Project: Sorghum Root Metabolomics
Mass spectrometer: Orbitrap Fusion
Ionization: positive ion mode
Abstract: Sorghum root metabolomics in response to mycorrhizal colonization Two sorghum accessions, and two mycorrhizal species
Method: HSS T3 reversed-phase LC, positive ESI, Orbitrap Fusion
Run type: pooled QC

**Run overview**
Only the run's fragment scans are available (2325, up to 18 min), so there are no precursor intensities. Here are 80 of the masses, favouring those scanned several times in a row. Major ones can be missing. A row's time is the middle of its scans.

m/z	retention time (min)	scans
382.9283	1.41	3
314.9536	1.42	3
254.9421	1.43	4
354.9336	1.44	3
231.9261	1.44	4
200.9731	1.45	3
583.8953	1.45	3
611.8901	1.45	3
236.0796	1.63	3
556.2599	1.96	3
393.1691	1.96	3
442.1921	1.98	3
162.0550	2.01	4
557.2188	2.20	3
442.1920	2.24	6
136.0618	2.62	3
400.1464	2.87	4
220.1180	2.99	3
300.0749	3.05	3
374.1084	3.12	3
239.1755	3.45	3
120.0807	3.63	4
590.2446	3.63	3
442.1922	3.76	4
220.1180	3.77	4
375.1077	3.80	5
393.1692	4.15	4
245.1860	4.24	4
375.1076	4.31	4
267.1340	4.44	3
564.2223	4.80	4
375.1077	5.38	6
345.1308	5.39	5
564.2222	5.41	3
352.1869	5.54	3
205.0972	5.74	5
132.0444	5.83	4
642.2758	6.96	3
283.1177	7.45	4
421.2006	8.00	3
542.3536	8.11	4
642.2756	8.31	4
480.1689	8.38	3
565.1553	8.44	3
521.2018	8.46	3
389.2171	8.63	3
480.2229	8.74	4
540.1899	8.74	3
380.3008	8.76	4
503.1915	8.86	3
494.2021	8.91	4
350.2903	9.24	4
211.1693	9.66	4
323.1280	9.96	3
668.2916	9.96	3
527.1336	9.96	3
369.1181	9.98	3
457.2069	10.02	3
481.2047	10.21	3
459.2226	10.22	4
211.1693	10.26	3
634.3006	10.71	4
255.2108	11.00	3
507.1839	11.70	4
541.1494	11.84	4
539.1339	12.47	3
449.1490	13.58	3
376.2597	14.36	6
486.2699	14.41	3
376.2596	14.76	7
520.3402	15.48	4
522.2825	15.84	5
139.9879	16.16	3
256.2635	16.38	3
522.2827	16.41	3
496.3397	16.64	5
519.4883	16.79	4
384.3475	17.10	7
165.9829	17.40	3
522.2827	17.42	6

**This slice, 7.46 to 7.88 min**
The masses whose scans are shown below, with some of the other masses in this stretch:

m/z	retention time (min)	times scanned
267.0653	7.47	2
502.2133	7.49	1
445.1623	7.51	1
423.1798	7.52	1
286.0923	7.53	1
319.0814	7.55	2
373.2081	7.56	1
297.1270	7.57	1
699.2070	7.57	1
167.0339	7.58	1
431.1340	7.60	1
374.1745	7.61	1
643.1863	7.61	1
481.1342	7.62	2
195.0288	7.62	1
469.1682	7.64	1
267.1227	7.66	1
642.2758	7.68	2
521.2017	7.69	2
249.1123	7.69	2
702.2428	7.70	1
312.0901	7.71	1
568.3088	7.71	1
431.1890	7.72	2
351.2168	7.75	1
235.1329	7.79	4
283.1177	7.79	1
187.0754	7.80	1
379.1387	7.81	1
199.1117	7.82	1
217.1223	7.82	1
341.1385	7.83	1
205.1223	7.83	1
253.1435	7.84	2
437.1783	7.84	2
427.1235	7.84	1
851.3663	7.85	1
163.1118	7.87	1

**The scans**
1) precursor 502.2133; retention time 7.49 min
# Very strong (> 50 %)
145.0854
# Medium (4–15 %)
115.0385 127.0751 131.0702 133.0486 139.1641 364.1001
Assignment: C19H36NO14+; most likely C19H32O14 as [M+NH4]+. No structure assigned. Confidence 0.96.
Assigned peaks:
  115.0385 C5H7O3+
  127.0751 C7H11O2+
  131.0702 C6H11O3+
  133.0486 C5H9O4+
  145.0854 C7H13O3+

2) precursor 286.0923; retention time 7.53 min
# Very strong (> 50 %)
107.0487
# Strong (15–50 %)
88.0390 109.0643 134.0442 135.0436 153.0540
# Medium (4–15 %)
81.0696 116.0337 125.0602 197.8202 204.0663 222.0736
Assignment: Composition C12H16NO7+; not identified further. Confidence 1.00. Likely class: Carboxylic acids and derivatives.
Assigned peaks:
  81.0696 C6H9+
  88.0390 C3H6NO2+ (loss of C9H10O5)
  107.0487 C7H7O+ (loss of C5H9NO6)
  109.0643 C7H9O+ (loss of C5H7NO6)
  116.0337 C4H6NO3+ (loss of C8H10O4)
  125.0602 C7H9O2+ (loss of C5H7NO5)
  134.0442 C4H8NO4+ (loss of C8H8O3)
  135.0436 C8H7O2+ (loss of C4H9NO5)
  153.0540 C8H9O3+ (loss of C4H7NO4)

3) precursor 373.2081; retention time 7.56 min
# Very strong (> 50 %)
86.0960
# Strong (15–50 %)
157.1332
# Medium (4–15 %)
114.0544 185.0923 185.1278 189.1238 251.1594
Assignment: C16H29N4O6+; most likely C16H28N4O6 as [M+H]+. No structure assigned. Confidence 0.99.
Assigned peaks:
  86.0960 C5H12N+
  114.0544 C5H8NO2+
  157.1332 C8H17N2O+
  185.0923 C8H13N2O3+ (loss of C8H16N2O3)
  185.1278 C9H17N2O2+ (loss of C7H12N2O4)
  251.1594 C10H23N2O5+ (loss of C6H6N2O)

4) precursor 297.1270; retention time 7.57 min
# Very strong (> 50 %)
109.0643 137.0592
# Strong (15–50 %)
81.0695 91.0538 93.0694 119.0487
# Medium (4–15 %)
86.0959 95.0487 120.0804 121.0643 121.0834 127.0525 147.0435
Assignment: C14H21N2O3S+; most likely C14H20N2O3S as [M+H]+. No structure assigned. Confidence 0.80.
Assigned peaks:
  81.0695 C6H9+
  86.0959 C5H12N+
  91.0538 C7H7+
  93.0694 C7H9+
  95.0487 C6H7O+
  109.0643 C7H9O+ (loss of C7H12N2O2S)
  119.0487 C8H7O+ (loss of C6H14N2O2S)
  120.0804 C8H10N+ (loss of C6H11NO3S)
  121.0643 C8H9O+ (loss of C6H12N2O2S)
  137.0592 C8H9O2+ (loss of C6H12N2OS)
  147.0435 C9H7O2+ (loss of C5H14N2OS)

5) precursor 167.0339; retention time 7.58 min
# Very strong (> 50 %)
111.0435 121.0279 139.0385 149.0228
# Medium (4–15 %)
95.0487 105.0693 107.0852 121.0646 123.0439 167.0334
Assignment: Composition C8H7O4+; not identified further. Confidence 1.00.
Assigned peaks:
  95.0487 C6H7O+ (loss of C2O3)
  111.0435 C6H7O2+ (loss of C2O2)
  121.0279 C7H5O2+ (loss of CH2O2)
  123.0439 C7H7O2+ (loss of CO2)
  139.0385 C7H7O3+ (loss of CO)
  149.0228 C8H5O3+ (loss of H2O)
  167.0334 precursor

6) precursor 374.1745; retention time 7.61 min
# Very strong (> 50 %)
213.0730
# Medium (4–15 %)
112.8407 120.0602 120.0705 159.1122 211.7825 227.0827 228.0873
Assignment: Candidate ion formulas, none certain: C16H28N3O5S+ 0.20. By mass alone: 159.1122 C7H15N2O2+.

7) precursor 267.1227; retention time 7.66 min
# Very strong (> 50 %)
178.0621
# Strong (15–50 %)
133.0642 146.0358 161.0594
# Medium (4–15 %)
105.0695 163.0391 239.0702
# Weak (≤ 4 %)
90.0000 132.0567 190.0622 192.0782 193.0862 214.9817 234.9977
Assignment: Composition C14H19O5+; not identified further. Confidence 0.99.
Assigned peaks:
  105.0695 C8H9+ (loss of C6H10O5)
  133.0642 C9H9O+ (loss of C5H10O4)
  146.0358 C9H6O2+•
  161.0594 C10H9O2+ (loss of C4H10O3)
  163.0391 C9H7O3+ (loss of C5H12O2)
  178.0621 C10H10O3+•

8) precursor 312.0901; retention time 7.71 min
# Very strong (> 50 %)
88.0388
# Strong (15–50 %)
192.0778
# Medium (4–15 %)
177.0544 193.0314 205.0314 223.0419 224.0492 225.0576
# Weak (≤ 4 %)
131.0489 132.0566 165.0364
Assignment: Ion formula probably C14H18NO5S+. Confidence 0.65.
Assigned peaks:
  88.0388 C3H6NO2+
  177.0544 C10H9O3+ (loss of C4H9NO2S)
  192.0778 C11H12O3+•
  193.0314 C10H9O2S+ (loss of C4H9NO3)
  205.0314 C11H9O2S+ (loss of C3H9NO3)
  223.0419 C11H11O3S+ (loss of C3H7NO2)
  225.0576 C11H13O3S+ (loss of C3H5NO2)

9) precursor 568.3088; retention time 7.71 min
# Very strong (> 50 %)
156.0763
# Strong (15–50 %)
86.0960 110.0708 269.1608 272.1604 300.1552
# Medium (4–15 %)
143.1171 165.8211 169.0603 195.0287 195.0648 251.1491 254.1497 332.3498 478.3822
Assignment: C25H42N7O8+; most likely C25H41N7O8 as [M+H]+. No structure assigned. Confidence 0.96. Likely class: Polypeptides.
Assigned peaks:
  86.0960 C5H12N+
  110.0708 C5H8N3+
  143.1171 C7H15N2O+
  156.0763 C6H10N3O2+
  169.0603 C7H9N2O3+
  195.0648 C10H11O4+
  254.1497 C12H20N3O3+
  269.1608 C12H21N4O3+

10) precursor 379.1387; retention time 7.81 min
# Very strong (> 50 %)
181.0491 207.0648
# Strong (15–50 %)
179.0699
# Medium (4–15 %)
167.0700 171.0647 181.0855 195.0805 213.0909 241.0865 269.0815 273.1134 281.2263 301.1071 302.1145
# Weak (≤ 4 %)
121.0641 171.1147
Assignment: C19H23O8+; most likely C19H22O8 as [M+H]+. No structure assigned. Confidence 0.95.
Ranked candidates for C19H22O8 [M+H]+:
  COc1cc(C(=O)C(CO)c2cc(OC)c(O)c(OC)c2)cc(OC)c1O: 0.18
  COc1cc(C(=O)C(CO)Oc2c(OC)cccc2OC)cc(OC)c1O: 0.07
  none of these: 0.75
Assigned peaks:
  167.0700 C9H11O3+
  171.0647 C8H11O4+
  179.0699 C10H11O3+
  181.0491 C9H9O4+ (loss of C10H14O4)
  181.0855 C10H13O3+ (loss of C9H10O5)
  195.0805 C14H11O+ (loss of C5H12O7)
  207.0648 C11H11O4+ (loss of C8H12O4)
  213.0909 C14H13O2+ (loss of C5H10O6)

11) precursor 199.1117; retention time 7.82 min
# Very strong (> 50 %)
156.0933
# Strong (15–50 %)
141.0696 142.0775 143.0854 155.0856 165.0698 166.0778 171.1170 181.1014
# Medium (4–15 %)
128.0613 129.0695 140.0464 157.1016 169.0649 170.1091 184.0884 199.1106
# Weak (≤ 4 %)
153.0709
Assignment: Composition C14H15O+; not identified further. Confidence 1.00.
Assigned peaks:
  129.0695 C10H9+ (loss of C4H6O)
  141.0696 C11H9+ (loss of C3H6O)
  142.0775 C11H10+•
  143.0854 C11H11+ (loss of C3H4O)
  155.0856 C12H11+ (loss of C2H4O)
  156.0933 C12H12+•
  157.1016 C12H13+ (loss of C2H2O)
  165.0698 C13H9+
  166.0778 C13H10+•
  169.0649 C12H9O+ (loss of C2H6)
  170.1091 C13H14+•
  171.1170 C13H15+ (loss of CO)
  181.1014 C14H13+ (loss of H2O)
  184.0884 C13H12O+•
  199.1106 precursor

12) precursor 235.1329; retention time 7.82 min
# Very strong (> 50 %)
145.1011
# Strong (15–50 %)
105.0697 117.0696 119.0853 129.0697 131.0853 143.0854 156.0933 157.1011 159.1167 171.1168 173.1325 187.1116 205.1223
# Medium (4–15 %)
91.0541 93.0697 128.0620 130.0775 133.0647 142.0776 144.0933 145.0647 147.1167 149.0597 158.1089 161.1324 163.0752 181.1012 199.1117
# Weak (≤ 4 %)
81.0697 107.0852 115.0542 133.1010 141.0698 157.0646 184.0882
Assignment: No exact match. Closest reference: 10,12-dihydroxy-9-methyl-4,13-dimethylene-6-oxatricyclo[7.4.0.0<3,7>]tridecan- 5-one, C=C1C(=O)OC2CC3(C)C(O)CC(O)C(=C)C3CC12 ([M+H-H2O]+ 247.1329), shifted by -12.0000 (-C). That gives C14H19O3+. The formula is firmer than the structure.
Assigned peaks:
  81.0697 C6H9+ (loss of C8H10O3)
  91.0541 C7H7+ (loss of C7H12O3)
  93.0697 C7H9+ (loss of C7H10O3)
  105.0697 C8H9+ (loss of C6H10O3)
  107.0852 C8H11+ (loss of C6H8O3)
  115.0542 C9H7+ (loss of C5H12O3)
  117.0696 C9H9+ (loss of C5H10O3)
  119.0853 C9H11+ (loss of C5H8O3)
  129.0697 C10H9+ (loss of C4H10O3)
  131.0853 C10H11+ (loss of C4H8O3)
  133.0647 C9H9O+ (loss of C5H10O2)
  133.1010 C10H13+ (loss of C4H6O3)
  141.0698 C11H9+
  142.0776 C11H10+•
  143.0854 C11H11+ (loss of C3H8O3)
  145.0647 C10H9O+ (loss of C4H10O2)
  145.1011 C11H13+ (loss of C3H6O3)
  147.1167 C11H15+ (loss of C3H4O3)
  149.0597 C9H9O2+ (loss of C5H10O)
  156.0933 C12H12+•
  157.1011 C12H13+ (loss of C2H6O3)
  159.1167 C12H15+ (loss of C2H4O3)
  161.1324 C12H17+ (loss of C2H2O3)
  163.0752 C10H11O2+ (loss of C4H8O)
  171.1168 C13H15+ (loss of CH2O2 + H2O)
  173.1325 C13H17+ (loss of CH2O3)
  187.1116 C13H15O+ (loss of CH4O2)
  199.1117 C14H15O+ (loss of 2 H2O)
  205.1223 C13H17O2+ (loss of CH2O)

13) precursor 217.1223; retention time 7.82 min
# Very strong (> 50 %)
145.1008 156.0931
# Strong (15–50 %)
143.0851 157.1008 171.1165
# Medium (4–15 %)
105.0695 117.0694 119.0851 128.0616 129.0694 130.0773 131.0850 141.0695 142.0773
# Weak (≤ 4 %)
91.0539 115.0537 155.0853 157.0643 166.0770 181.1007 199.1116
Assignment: Composition C14H17O2+; not identified further. Confidence 1.00.
Assigned peaks:
  105.0695 C8H9+ (loss of C6H8O2)
  117.0694 C9H9+ (loss of C5H8O2)
  119.0851 C9H11+ (loss of C5H6O2)
  129.0694 C10H9+ (loss of C4H8O2)
  130.0773 C10H10+•
  131.0850 C10H11+ (loss of C4H6O2)
  141.0695 C11H9+ (loss of C3H8O2)
  142.0773 C11H10+•
  143.0851 C11H11+ (loss of C3H6O2)
  145.1008 C11H13+ (loss of C3H4O2)
  156.0931 C12H12+•
  157.1008 C12H13+ (loss of C2H4O2)
  171.1165 C13H15+ (loss of CH2O2)

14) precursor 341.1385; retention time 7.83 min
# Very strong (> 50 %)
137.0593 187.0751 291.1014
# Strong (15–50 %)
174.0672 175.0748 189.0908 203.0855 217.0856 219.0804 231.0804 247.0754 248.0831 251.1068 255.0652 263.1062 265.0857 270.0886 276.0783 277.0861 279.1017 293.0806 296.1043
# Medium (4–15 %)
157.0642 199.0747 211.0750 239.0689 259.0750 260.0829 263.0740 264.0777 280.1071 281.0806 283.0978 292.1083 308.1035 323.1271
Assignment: Composition C20H21O5+; not identified further. Confidence 1.00.
Assigned peaks:
  137.0593 C8H9O2+
  157.0642 C11H9O+ (loss of C9H12O4)
  174.0672 C11H10O2+•
  175.0748 C11H11O2+ (loss of C9H10O3)
  187.0751 C12H11O2+ (loss of C8H10O3)
  189.0908 C12H13O2+ (loss of C8H8O3)
  199.0747 C13H11O2+ (loss of C7H10O3)
  203.0855 C16H11+ (loss of C4H10O5)
  211.0750 C14H11O2+ (loss of C6H10O3)
  217.0856 C13H13O3+ (loss of C7H8O2)
  219.0804 C16H11O+ (loss of C4H10O4)
  231.0804 C17H11O+
  239.0689 C15H11O3+ (loss of C5H10O2)
  247.0754 C17H11O2+
  248.0831 C17H12O2+•
  251.1068 C17H15O2+ (loss of C3H6O3)
  255.0652 C15H11O4+ (loss of C5H10O)
  259.0750 C18H11O2+
  260.0829 C18H12O2+•
  263.1062 C18H15O2+ (loss of C2H6O3)
  264.0777 C17H12O3+•
  265.0857 C17H13O3+ (loss of C3H8O2)
  270.0886 C16H14O4+•
  279.1017 C18H15O3+ (loss of C2H6O2)
  281.0806 C17H13O4+ (loss of C3H8O)
  291.1014 C19H15O3+
  292.1083 C19H16O3+•
  293.0806 C18H13O4+
  296.1043 C18H16O4+•
  308.1035 C19H16O4+•
  323.1271 C20H19O4+ (loss of H2O)

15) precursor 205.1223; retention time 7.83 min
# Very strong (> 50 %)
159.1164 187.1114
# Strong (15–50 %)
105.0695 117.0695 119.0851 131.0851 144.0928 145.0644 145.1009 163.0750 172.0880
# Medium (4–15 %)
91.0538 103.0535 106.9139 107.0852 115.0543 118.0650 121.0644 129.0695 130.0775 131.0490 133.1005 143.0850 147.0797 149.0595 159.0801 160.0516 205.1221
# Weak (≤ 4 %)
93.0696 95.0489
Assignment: Composition C13H17O2+; not identified further. Confidence 1.00.
Assigned peaks:
  91.0538 C7H7+ (loss of C6H10O2)
  103.0535 C8H7+ (loss of C5H10O2)
  105.0695 C8H9+ (loss of C5H8O2)
  107.0852 C8H11+ (loss of C5H6O2)
  115.0543 C9H7+ (loss of C4H10O2)
  117.0695 C9H9+ (loss of C4H8O2)
  119.0851 C9H11+ (loss of C4H6O2)
  121.0644 C8H9O+ (loss of C5H8O)
  129.0695 C10H9+ (loss of C3H8O2)
  131.0490 C9H7O+ (loss of C4H10O)
  131.0851 C10H11+ (loss of C3H6O2)
  133.1005 C10H13+ (loss of C3H4O2)
  143.0850 C11H11+ (loss of C2H6O2)
  144.0928 C11H12+•
  145.0644 C10H9O+ (loss of C3H8O)
  145.1009 C11H13+ (loss of C2H4O2)
  147.0797 C10H11O+ (loss of C3H6O)
  149.0595 C9H9O2+ (loss of C4H8)
  159.0801 C11H11O+ (loss of C2H6O)
  159.1164 C12H15+ (loss of CH2O2)
  163.0750 C10H11O2+ (loss of C3H6)
  172.0880 C12H12O+•
  187.1114 C13H15O+ (loss of H2O)
  205.1221 precursor

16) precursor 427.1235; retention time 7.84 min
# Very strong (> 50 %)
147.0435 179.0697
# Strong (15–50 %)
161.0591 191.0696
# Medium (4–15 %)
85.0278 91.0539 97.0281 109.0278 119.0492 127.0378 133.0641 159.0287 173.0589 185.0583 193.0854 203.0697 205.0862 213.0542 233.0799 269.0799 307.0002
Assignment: Composition C19H23O11+; not identified further. Confidence 0.93.
Assigned peaks:
  85.0278 C4H5O2+
  91.0539 C7H7+
  97.0281 C5H5O2+
  109.0278 C6H5O2+
  119.0492 C8H7O+
  127.0378 C6H7O3+
  133.0641 C9H9O+
  147.0435 C9H7O2+
  159.0287 C6H7O5+
  161.0591 C10H9O2+
  173.0589 C11H9O2+
  179.0697 C10H11O3+
  185.0583 C12H9O2+
  191.0696 C11H11O3+
  193.0854 C11H13O3+
  203.0697 C12H11O3+
  205.0862 C12H13O3+
  213.0542 C13H9O3+
  233.0799 C13H13O4+ (loss of C6H10O7)
  269.0799 C16H13O4+

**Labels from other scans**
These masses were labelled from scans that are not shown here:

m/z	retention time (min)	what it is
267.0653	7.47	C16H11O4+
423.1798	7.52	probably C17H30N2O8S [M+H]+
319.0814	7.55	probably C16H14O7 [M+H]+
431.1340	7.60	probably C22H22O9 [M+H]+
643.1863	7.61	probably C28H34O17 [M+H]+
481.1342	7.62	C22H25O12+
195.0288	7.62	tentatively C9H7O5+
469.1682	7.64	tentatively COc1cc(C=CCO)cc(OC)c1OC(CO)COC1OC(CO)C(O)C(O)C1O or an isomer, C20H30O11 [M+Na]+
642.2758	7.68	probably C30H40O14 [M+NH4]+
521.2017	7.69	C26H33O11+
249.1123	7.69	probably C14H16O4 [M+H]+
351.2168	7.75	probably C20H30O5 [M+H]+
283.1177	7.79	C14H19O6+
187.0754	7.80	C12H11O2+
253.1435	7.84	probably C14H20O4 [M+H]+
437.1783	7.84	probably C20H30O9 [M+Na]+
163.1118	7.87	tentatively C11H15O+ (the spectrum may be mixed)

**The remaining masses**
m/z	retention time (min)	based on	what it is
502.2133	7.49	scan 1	probably C19H32O14 [M+NH4]+
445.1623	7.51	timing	probably [M+Na]+ of the molecule that gives 423.1798 (C17H30N2O8S)
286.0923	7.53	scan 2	C12H16NO7+
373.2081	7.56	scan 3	probably C16H28N4O6 [M+H]+
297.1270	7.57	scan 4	probably C14H20N2O3S [M+H]+
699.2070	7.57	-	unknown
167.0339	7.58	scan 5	C8H7O4+
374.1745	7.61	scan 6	unknown
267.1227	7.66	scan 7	C14H19O5+
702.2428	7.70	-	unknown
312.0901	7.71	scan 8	tentatively C14H18NO5S+
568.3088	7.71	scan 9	probably C25H41N7O8 [M+H]+
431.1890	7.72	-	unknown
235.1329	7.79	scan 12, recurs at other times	C14H19O3+ (perhaps background, or a peak's tail)
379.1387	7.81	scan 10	probably C19H22O8 [M+H]+
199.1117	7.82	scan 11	C14H15O+
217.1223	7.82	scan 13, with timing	probably [M+H-2H2O]+ of the molecule that gives 253.1435 (C14H20O4)
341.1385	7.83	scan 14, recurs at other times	C20H21O5+ (perhaps background, or a peak's tail)
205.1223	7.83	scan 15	C13H17O2+
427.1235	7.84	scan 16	C19H23O11+
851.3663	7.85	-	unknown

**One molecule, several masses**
- At 7.52 min, 2 masses probably come from one molecule, C17H30N2O8S: 423.1798 [M+H]+ and 445.1623 [M+Na]+.
- At 7.84 min, 2 masses probably come from one molecule, C14H20O4: 253.1435 [M+H]+ and 217.1223 [M+H-2H2O]+.